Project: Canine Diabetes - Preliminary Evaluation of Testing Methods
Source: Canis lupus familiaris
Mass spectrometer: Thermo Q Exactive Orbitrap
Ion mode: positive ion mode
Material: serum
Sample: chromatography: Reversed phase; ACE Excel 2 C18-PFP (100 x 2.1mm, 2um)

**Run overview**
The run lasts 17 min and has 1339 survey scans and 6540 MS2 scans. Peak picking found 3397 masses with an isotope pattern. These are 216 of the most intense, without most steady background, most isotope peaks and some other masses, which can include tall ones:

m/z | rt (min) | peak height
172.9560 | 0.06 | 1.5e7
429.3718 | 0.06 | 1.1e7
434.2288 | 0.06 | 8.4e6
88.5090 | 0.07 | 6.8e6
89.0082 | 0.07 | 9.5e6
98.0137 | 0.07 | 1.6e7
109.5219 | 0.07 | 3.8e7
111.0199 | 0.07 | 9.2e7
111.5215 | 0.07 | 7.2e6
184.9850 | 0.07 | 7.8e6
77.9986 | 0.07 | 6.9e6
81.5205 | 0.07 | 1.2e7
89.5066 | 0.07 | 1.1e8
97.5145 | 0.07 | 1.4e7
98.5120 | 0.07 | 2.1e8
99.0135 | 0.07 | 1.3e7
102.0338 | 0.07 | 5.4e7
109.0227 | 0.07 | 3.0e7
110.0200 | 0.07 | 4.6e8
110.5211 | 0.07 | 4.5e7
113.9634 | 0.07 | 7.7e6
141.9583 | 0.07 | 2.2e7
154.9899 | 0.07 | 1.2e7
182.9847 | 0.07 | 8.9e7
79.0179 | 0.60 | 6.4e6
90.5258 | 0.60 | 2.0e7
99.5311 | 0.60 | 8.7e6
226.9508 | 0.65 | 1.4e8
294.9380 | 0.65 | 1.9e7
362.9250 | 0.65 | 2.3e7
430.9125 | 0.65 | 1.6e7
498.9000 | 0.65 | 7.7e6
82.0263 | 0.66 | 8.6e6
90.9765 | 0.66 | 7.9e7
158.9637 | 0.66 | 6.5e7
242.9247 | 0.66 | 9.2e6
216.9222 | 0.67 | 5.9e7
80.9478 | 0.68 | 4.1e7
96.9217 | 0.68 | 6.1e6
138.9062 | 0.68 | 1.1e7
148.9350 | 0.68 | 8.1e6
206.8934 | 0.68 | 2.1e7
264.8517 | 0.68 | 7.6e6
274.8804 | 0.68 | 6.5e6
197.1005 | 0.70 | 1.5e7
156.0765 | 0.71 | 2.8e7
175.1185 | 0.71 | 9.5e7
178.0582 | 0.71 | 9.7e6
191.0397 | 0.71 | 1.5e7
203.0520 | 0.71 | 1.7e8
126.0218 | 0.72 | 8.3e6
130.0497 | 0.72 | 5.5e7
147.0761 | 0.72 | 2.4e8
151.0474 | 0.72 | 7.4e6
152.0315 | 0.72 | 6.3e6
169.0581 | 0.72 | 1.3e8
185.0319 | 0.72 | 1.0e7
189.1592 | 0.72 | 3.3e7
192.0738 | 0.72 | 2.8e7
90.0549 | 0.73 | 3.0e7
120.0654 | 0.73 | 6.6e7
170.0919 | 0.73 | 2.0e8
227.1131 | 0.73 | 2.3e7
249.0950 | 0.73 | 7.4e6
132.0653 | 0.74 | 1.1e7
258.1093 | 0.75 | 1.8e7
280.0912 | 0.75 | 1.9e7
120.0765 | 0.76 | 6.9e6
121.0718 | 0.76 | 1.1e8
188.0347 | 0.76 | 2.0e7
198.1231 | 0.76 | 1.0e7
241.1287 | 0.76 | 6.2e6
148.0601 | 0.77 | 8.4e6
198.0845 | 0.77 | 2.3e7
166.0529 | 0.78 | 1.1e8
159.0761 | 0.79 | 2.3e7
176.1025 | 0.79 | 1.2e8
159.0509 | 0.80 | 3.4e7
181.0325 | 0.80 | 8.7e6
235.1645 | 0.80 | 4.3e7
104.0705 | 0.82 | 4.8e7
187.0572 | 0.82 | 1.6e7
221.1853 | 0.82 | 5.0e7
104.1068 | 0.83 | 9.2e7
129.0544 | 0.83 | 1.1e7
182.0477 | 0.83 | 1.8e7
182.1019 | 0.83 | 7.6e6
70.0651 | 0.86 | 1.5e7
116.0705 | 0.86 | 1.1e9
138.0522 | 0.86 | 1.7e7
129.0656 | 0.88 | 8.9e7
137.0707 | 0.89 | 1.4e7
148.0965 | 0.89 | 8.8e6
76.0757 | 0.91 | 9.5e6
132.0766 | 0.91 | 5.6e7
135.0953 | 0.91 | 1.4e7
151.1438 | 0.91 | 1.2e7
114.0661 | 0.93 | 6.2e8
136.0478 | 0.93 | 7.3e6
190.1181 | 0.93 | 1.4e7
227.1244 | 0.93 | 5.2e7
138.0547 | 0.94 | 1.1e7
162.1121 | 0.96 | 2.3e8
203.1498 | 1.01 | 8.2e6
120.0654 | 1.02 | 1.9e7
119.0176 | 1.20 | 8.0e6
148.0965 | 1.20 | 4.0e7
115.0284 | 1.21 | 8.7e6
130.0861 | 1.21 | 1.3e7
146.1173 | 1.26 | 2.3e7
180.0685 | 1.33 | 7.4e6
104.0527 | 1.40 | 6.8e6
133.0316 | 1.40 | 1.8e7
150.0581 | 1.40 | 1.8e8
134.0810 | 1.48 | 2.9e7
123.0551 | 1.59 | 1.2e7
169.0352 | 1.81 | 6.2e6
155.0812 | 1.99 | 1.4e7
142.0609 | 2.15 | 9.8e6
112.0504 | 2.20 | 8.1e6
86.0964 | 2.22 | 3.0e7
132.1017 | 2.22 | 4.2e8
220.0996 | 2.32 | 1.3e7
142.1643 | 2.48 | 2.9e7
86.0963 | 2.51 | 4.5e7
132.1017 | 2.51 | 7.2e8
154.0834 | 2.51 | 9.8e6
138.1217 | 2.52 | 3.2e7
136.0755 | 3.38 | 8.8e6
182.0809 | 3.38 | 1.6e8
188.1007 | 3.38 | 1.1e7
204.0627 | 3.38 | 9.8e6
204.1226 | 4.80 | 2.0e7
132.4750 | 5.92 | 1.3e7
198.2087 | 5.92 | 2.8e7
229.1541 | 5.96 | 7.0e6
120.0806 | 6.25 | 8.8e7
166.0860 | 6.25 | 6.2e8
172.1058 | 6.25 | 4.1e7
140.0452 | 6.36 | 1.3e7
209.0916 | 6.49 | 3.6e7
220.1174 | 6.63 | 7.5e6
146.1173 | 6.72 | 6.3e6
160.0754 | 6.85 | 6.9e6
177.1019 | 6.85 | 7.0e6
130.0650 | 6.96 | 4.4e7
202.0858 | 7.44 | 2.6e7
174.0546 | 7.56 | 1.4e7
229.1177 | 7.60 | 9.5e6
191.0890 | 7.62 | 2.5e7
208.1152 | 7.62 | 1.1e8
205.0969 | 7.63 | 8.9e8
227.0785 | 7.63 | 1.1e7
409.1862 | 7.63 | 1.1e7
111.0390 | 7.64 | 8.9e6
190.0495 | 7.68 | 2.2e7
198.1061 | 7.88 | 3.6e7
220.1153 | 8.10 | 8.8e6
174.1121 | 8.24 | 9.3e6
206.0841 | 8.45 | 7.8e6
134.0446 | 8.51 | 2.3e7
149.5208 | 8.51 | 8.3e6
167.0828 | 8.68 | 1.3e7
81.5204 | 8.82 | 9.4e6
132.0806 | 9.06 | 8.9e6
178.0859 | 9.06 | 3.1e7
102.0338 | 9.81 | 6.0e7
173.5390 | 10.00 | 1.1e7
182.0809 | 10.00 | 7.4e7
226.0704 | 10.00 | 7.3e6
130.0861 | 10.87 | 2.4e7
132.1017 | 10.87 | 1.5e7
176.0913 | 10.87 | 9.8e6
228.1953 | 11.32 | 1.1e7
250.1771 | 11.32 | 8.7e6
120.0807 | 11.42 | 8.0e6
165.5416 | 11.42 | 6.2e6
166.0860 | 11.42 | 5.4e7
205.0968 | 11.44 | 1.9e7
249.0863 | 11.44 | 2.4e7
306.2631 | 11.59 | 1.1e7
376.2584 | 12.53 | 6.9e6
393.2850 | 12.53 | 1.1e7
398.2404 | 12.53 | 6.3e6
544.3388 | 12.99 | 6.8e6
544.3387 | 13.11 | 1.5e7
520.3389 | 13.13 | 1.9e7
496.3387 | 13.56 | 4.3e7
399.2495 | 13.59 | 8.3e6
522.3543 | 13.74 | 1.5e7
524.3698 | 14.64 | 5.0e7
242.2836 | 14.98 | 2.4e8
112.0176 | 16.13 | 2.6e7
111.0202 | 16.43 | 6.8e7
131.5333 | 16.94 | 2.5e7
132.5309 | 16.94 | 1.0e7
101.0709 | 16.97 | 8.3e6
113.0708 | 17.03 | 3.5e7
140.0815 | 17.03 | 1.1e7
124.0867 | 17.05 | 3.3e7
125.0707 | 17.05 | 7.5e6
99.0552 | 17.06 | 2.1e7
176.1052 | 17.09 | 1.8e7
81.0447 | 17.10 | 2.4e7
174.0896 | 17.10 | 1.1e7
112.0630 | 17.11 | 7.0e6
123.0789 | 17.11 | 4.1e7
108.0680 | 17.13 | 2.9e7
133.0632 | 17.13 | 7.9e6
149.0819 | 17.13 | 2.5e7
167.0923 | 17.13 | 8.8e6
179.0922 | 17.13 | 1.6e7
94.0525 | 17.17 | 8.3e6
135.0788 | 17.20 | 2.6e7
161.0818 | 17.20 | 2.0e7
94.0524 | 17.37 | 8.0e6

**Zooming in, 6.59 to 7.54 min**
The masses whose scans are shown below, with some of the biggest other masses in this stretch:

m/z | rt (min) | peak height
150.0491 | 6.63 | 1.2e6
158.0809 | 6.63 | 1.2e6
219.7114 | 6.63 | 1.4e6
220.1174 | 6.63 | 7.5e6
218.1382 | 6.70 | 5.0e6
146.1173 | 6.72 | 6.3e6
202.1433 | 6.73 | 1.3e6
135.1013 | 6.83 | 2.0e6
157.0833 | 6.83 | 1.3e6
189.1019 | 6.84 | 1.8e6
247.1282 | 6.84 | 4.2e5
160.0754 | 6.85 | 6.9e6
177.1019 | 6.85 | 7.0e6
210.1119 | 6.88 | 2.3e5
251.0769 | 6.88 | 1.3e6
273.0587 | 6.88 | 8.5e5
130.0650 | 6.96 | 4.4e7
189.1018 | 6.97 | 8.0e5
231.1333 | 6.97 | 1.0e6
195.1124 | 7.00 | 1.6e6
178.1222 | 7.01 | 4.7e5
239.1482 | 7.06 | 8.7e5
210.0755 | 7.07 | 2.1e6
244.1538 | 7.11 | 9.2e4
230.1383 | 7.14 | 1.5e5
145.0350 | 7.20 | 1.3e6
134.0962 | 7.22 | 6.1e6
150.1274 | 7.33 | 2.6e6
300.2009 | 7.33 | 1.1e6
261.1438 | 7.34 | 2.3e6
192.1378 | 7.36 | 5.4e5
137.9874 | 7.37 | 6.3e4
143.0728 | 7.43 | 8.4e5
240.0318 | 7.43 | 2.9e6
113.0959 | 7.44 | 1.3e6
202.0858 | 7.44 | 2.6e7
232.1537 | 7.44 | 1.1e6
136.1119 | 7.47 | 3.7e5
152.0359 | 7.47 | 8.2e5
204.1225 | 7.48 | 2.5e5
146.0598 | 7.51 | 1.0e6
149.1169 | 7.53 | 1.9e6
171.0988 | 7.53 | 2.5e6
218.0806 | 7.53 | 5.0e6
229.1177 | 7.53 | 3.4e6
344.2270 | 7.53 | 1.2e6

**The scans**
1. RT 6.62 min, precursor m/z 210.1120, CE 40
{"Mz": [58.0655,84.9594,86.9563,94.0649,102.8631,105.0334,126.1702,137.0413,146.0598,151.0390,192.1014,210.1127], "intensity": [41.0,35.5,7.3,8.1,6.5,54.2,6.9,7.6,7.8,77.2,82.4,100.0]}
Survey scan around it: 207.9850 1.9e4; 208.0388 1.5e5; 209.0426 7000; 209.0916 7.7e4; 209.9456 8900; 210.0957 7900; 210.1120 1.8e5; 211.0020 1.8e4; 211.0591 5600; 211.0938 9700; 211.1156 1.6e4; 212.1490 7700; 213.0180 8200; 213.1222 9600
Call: The ion is C11H16NO3+.
Annotated peaks:
  58.0655 C3H8N+
  94.0649 C6H8N+
  105.0334 C7H5O+
  146.0598 C9H8NO+
  151.0390 C8H7O3+ (loss of C3H9N)
  192.1014 C11H14NO2+ (loss of H2O)
  210.1127 C11H16NO3+ precursor

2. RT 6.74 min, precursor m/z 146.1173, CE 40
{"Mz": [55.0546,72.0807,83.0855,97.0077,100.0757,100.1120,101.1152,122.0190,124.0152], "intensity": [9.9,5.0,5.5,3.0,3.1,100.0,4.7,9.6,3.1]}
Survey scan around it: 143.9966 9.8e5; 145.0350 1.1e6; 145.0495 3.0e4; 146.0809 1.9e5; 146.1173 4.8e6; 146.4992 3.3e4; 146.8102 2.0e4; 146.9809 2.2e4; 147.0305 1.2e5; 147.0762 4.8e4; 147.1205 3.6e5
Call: The ion is C7H16NO2+. Likely class: Carboxylic acids and derivatives.
Annotated peaks:
  55.0546 C4H7+ (loss of C3H9NO2)
  72.0807 C4H10N+ (loss of C3H6O2)
  83.0855 C6H11+ (loss of CH5NO2)
  100.1120 C6H14N+ (loss of CH2O2)

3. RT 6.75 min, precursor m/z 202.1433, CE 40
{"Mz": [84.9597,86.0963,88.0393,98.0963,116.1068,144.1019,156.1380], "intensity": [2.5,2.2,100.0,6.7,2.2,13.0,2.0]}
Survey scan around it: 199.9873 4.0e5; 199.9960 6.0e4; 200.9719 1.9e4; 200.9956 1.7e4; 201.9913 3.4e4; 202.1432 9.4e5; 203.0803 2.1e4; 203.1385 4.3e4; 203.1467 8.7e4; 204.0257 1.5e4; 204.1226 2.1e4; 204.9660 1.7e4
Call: Likely formula C10H19NO3 ([M+H]+, ion C10H20NO3+). Likely class: Carboxylic acids and derivatives.
Candidates for C10H19NO3 [M+H]+, with the chance of each:
  CC(=O)CCNC(CC(C)C)C(=O)O (in silico): 0.21
  something else: 0.79
Annotated peaks:
  88.0393 C3H6NO2+
  98.0963 C6H12N+
  144.1019 C7H14NO2+ (loss of C3H6O)

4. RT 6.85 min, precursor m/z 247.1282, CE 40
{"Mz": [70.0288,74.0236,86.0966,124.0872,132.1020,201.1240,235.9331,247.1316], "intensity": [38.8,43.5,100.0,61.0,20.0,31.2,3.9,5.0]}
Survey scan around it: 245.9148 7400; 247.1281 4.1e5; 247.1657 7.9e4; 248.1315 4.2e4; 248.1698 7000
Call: Likely formula C10H18N2O5 ([M+H]+, ion C10H19N2O5+).
Candidates for C10H18N2O5 [M+H]+, with the chance of each:
  beta-Aspartylleucine, CC(C)CC(NC(=O)CC(N)C(=O)O)C(=O)O: 0.43
  Asp-Ile, CCC(C)C(NC(=O)C(N)CC(=O)O)C(=O)O: 0.03
  something else: 0.54
Annotated peaks:
  70.0288 C3H4NO+
  74.0236 C2H4NO2+
  86.0966 C5H12N+
  132.1020 C6H14NO2+
  201.1240 C9H17N2O3+ (loss of CH2O2)
  247.1316 C10H19N2O5+ precursor

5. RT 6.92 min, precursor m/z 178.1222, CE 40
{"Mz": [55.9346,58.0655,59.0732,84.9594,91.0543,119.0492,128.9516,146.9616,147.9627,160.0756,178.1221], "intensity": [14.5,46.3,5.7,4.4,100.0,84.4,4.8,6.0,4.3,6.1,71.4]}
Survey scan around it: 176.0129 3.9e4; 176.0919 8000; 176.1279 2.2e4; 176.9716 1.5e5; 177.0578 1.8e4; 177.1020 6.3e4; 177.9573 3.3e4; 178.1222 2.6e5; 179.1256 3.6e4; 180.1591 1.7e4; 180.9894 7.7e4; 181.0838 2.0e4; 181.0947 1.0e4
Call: The ion is C11H16NO+.
Candidates for C11H16NO [M]+, with the chance of each:
  (3-formylphenyl)methyl-trimethylazanium, C[N+](C)(C)Cc1cccc(C=O)c1: 0.34
  (2-formylphenyl)methyl-trimethylazanium, C[N+](C)(C)Cc1ccccc1C=O: 0.27
  trimethyl(phenacyl)azanium, C[N+](C)(C)CC(=O)c1ccccc1: 0.16
  (4-formylphenyl)methyl-trimethylazanium, C[N+](C)(C)Cc1ccc(C=O)cc1: 0.04
  something else: 0.19
Annotated peaks:
  58.0655 C3H8N+
  91.0543 C7H7+ (loss of C4H9NO)
  119.0492 C8H7O+ (loss of C3H9N)
  178.1221 C11H16NO+ precursor

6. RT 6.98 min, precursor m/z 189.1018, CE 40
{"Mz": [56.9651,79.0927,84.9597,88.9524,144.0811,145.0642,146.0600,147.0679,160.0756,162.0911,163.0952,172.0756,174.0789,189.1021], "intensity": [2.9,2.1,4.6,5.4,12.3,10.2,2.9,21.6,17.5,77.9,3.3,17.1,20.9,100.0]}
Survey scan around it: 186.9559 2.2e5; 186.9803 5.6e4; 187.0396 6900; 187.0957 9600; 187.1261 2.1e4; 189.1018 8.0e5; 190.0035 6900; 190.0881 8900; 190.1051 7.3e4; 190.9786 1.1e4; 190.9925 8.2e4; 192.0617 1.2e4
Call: The ion is C11H13N2O+.
Annotated peaks:
  144.0811 C10H10N+ (loss of CH3NO)
  145.0642 C10H9O+ (loss of CH4N2)
  147.0679 C9H9NO+•
  160.0756 C10H10NO+ (loss of CH3N)
  162.0911 C10H12NO+ (loss of HCN)
  172.0756 C11H10NO+ (loss of NH3)
  174.0789 C10H10N2O+•
  189.1021 C11H13N2O+ precursor

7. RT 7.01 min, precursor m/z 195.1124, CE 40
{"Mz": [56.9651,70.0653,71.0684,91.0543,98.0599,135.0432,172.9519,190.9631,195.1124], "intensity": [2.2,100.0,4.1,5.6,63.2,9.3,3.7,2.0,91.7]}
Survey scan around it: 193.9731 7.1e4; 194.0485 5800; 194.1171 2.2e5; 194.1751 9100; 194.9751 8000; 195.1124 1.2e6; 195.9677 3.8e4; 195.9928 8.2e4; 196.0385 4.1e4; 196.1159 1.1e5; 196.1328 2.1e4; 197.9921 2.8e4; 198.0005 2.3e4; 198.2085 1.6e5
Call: The ion is C10H15N2O2+.
Annotated peaks:
  70.0653 C4H8N+
  91.0543 C7H7+
  98.0599 C5H8NO+ (loss of C5H7NO)
  135.0432 C8H7O2+ (loss of C2H8N2)
  195.1124 C10H15N2O2+ precursor

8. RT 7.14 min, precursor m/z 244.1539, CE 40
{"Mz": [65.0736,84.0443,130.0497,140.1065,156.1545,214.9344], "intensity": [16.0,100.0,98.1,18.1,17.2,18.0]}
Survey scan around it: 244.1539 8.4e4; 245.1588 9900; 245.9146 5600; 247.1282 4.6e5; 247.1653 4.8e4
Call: The ion is C12H22NO4+.
Annotated peaks:
  84.0443 C4H6NO+
  130.0497 C5H8NO3+
  140.1065 C8H14NO+

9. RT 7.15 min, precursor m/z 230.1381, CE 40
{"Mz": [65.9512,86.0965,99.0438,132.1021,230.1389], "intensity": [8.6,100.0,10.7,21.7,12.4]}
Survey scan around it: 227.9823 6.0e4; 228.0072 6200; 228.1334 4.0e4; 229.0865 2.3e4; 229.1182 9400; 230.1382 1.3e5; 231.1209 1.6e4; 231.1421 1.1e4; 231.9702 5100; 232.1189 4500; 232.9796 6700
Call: The ion is C11H20NO4+. Likely class: Carboxylic acids and derivatives.
Annotated peaks:
  86.0965 C5H12N+
  99.0438 C5H7O2+
  132.1021 C6H14NO2+ (loss of C5H6O2)
  230.1389 C11H20NO4+ precursor

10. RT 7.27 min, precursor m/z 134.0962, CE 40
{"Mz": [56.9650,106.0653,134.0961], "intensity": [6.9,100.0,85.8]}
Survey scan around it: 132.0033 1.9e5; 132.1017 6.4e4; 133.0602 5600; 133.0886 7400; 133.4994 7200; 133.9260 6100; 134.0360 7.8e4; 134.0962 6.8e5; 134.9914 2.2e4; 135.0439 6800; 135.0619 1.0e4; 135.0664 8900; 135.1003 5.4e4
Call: The ion is C9H12N+.
Candidates for C9H11N [M+H]+, with the chance of each:
  1,2,3,4-Tetrahydroquinoline, c1ccc2c(c1)CCCN2: 0.29
  something else: 0.71
Annotated peaks:
  106.0653 C7H8N+ (loss of C2H4)
  134.0961 C9H12N+ precursor

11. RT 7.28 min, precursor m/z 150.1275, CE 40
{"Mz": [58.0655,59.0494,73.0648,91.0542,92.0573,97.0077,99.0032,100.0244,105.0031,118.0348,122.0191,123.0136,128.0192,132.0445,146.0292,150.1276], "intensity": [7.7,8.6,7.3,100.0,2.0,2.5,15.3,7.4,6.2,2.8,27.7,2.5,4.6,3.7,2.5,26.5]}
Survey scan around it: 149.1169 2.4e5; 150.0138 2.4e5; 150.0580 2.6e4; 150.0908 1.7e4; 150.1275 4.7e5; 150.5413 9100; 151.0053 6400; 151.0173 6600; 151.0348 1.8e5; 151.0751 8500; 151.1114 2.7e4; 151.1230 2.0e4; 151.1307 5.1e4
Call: The ion is C10H16N+.
Candidates, with the chance of each:
  Benzyltrimethylammonium, C[N+](C)(C)Cc1ccccc1 as [M]+: 0.37
  Methamphetamine, CNC(C)Cc1ccccc1 as [M+H]+: 0.06
  something else: 0.57
Annotated peaks:
  58.0655 C3H8N+ (loss of C7H8)
  91.0542 C7H7+ (loss of C3H9N)
  150.1276 C10H16N+ precursor

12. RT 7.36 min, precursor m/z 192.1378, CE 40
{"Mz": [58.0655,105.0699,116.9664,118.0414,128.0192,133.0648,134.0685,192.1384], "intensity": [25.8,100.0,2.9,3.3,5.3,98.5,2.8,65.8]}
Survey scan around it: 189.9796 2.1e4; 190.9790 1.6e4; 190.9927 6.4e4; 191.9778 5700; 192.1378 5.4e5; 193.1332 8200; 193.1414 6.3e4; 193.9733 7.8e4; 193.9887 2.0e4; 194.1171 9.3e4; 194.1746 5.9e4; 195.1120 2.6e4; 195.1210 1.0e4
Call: The ion is C12H18NO+.
Annotated peaks:
  58.0655 C3H8N+
  105.0699 C8H9+ (loss of C4H9NO)
  133.0648 C9H9O+ (loss of C3H9N)
  192.1384 C12H18NO+ precursor

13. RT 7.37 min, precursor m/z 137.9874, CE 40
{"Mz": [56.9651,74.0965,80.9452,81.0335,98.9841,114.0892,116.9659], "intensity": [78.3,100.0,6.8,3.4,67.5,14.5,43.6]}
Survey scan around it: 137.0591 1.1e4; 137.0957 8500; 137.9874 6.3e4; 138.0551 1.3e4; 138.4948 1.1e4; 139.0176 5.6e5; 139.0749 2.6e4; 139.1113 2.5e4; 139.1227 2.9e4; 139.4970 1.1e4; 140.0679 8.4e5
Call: Likely inorganic or metal-containing ion.

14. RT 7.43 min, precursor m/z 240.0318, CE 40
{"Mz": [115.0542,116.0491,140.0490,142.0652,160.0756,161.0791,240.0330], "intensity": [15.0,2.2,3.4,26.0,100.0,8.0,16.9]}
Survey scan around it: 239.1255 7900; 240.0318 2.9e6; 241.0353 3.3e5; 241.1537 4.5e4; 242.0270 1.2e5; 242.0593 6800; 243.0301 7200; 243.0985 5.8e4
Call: Likely formula C10H9NO4S ([M+H]+, ion C10H10NO4S+).
Candidates for C10H9NO4S [M+H]+, with the chance of each:
  Cc1cc(OS(=O)(=O)O)nc2ccccc12 (in silico): 0.09
  quinolin-2-ylmethyl hydrogen sulfate, O=S(=O)(O)OCc1ccc2ccccc2n1 (in silico): 0.04
  something else: 0.87
Annotated peaks:
  115.0542 C9H7+
  142.0652 C10H8N+ (loss of H2O4S)
  160.0756 C10H10NO+ (loss of SO3)
  240.0330 C10H10NO4S+ precursor

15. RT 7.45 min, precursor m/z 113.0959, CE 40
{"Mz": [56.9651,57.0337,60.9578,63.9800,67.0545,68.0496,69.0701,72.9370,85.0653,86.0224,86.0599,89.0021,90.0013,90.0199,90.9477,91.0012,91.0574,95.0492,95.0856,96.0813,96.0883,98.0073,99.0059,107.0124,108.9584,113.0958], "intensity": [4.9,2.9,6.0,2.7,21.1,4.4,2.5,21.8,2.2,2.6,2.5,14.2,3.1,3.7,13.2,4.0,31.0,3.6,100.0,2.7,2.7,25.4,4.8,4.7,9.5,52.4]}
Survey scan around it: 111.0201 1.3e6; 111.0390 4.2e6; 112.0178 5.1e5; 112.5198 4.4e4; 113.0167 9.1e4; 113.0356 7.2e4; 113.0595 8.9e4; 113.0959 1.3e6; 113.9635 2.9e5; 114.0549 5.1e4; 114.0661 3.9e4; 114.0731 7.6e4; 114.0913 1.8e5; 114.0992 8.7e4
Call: Likely formula C7H12O ([M+H]+, ion C7H13O+). Likely class: Organooxygen compounds.
Candidates for C7H12O [M+H]+, with the chance of each:
  2-methylcyclohexanone, CC1CCCCC1=O: 0.28
  4-Heptenal, CCC=CCCC=O: 0.08
  something else: 0.64
Annotated peaks:
  67.0545 C5H7+ (loss of C2H6O)
  95.0856 C7H11+ (loss of H2O)
  113.0958 C7H13O+ precursor

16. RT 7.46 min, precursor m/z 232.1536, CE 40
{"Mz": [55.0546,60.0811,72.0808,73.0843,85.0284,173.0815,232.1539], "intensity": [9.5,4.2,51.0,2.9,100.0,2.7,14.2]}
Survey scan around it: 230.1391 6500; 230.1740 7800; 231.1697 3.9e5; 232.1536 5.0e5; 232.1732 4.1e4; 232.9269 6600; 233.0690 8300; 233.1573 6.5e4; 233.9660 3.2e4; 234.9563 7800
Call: Lipid: CAR 4:0 (C11H21NO4, [M+H]+).
Annotated peaks:
  55.0546 C4H7+
  60.0811 C3H10N+
  72.0808 C4H10N+
  85.0284 C4H5O2+
  232.1539 C11H22NO4+ precursor

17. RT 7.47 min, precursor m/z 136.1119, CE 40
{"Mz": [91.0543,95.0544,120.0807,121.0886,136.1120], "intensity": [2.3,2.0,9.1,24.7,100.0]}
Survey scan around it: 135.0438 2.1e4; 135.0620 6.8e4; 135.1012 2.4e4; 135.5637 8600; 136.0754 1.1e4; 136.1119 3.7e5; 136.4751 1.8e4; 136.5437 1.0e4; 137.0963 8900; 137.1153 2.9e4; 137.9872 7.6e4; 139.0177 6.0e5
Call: The ion is C9H14N+.
Annotated peaks:
  91.0543 C7H7+ (loss of C2H7N)
  120.0807 C8H10N+ (loss of CH4)
  121.0886 C8H11N+•
  136.1120 C9H14N+ precursor

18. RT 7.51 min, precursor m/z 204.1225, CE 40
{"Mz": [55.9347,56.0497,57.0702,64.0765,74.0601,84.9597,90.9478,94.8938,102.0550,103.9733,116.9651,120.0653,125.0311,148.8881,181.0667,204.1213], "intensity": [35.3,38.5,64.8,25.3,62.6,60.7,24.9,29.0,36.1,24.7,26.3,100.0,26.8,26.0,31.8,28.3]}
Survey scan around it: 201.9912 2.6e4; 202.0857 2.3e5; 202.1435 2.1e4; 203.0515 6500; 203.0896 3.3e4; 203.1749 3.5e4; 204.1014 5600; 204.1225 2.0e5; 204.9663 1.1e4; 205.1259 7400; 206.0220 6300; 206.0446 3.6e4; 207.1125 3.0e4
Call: The ion is C9H18NO4+.

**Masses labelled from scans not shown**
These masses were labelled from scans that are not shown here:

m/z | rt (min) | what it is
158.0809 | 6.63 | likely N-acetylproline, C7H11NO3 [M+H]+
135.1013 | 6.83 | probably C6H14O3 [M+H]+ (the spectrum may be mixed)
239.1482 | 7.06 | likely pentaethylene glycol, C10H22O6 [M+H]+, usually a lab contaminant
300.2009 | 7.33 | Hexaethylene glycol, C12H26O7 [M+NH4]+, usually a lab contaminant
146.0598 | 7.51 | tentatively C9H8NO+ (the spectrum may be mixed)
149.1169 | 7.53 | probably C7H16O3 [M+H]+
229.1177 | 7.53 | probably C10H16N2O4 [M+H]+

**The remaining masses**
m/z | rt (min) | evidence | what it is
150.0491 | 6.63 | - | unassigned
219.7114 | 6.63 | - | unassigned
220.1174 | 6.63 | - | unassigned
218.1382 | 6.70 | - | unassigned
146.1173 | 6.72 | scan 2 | C7H16NO2+
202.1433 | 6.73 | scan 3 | probably C10H19NO3 [M+H]+
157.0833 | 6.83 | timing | probably [M+Na]+ of the molecule that gives 135.1013 (C6H14O3)
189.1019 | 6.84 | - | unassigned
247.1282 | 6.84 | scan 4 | probably C10H18N2O5 [M+H]+
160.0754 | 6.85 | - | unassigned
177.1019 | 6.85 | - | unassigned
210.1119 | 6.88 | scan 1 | C11H16NO3+
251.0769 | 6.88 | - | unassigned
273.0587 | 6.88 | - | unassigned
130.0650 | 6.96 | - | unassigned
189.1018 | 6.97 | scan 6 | C11H13N2O+
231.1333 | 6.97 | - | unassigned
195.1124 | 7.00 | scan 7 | C10H15N2O2+
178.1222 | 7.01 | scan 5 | C11H16NO+
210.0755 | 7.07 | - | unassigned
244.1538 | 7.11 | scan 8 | C12H22NO4+
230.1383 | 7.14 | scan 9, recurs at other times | C11H20NO4+ (perhaps background, or a peak's tail)
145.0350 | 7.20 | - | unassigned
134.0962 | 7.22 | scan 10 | C9H12N+
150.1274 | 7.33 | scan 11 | C10H16N+
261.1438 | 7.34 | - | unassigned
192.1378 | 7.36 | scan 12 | C12H18NO+
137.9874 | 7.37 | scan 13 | probably an inorganic or metal-containing ion
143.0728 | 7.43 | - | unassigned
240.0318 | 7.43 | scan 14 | probably C10H9NO4S [M+H]+
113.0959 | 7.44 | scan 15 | probably C7H12O [M+H]+
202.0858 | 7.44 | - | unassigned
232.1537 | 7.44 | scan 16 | CAR 4:0, C11H21NO4 [M+H]+
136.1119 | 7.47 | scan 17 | C9H14N+
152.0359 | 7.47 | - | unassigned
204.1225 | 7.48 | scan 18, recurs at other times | probably C9H18NO4+ (perhaps background, or a peak's tail)
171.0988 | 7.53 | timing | probably [M+Na]+ of the molecule that gives 149.1169 (C7H16O3)
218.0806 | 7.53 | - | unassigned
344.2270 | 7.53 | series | likely a PEG-type polymer or detergent, in a series with steps of C2H4O

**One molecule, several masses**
- At 6.83 min, 2 masses probably come from one molecule, C6H14O3: 135.1013 [M+H]+ and 157.0833 [M+Na]+.
- At 7.53 min, 2 masses probably come from one molecule, C7H16O3: 149.1169 [M+H]+ and 171.0988 [M+Na]+.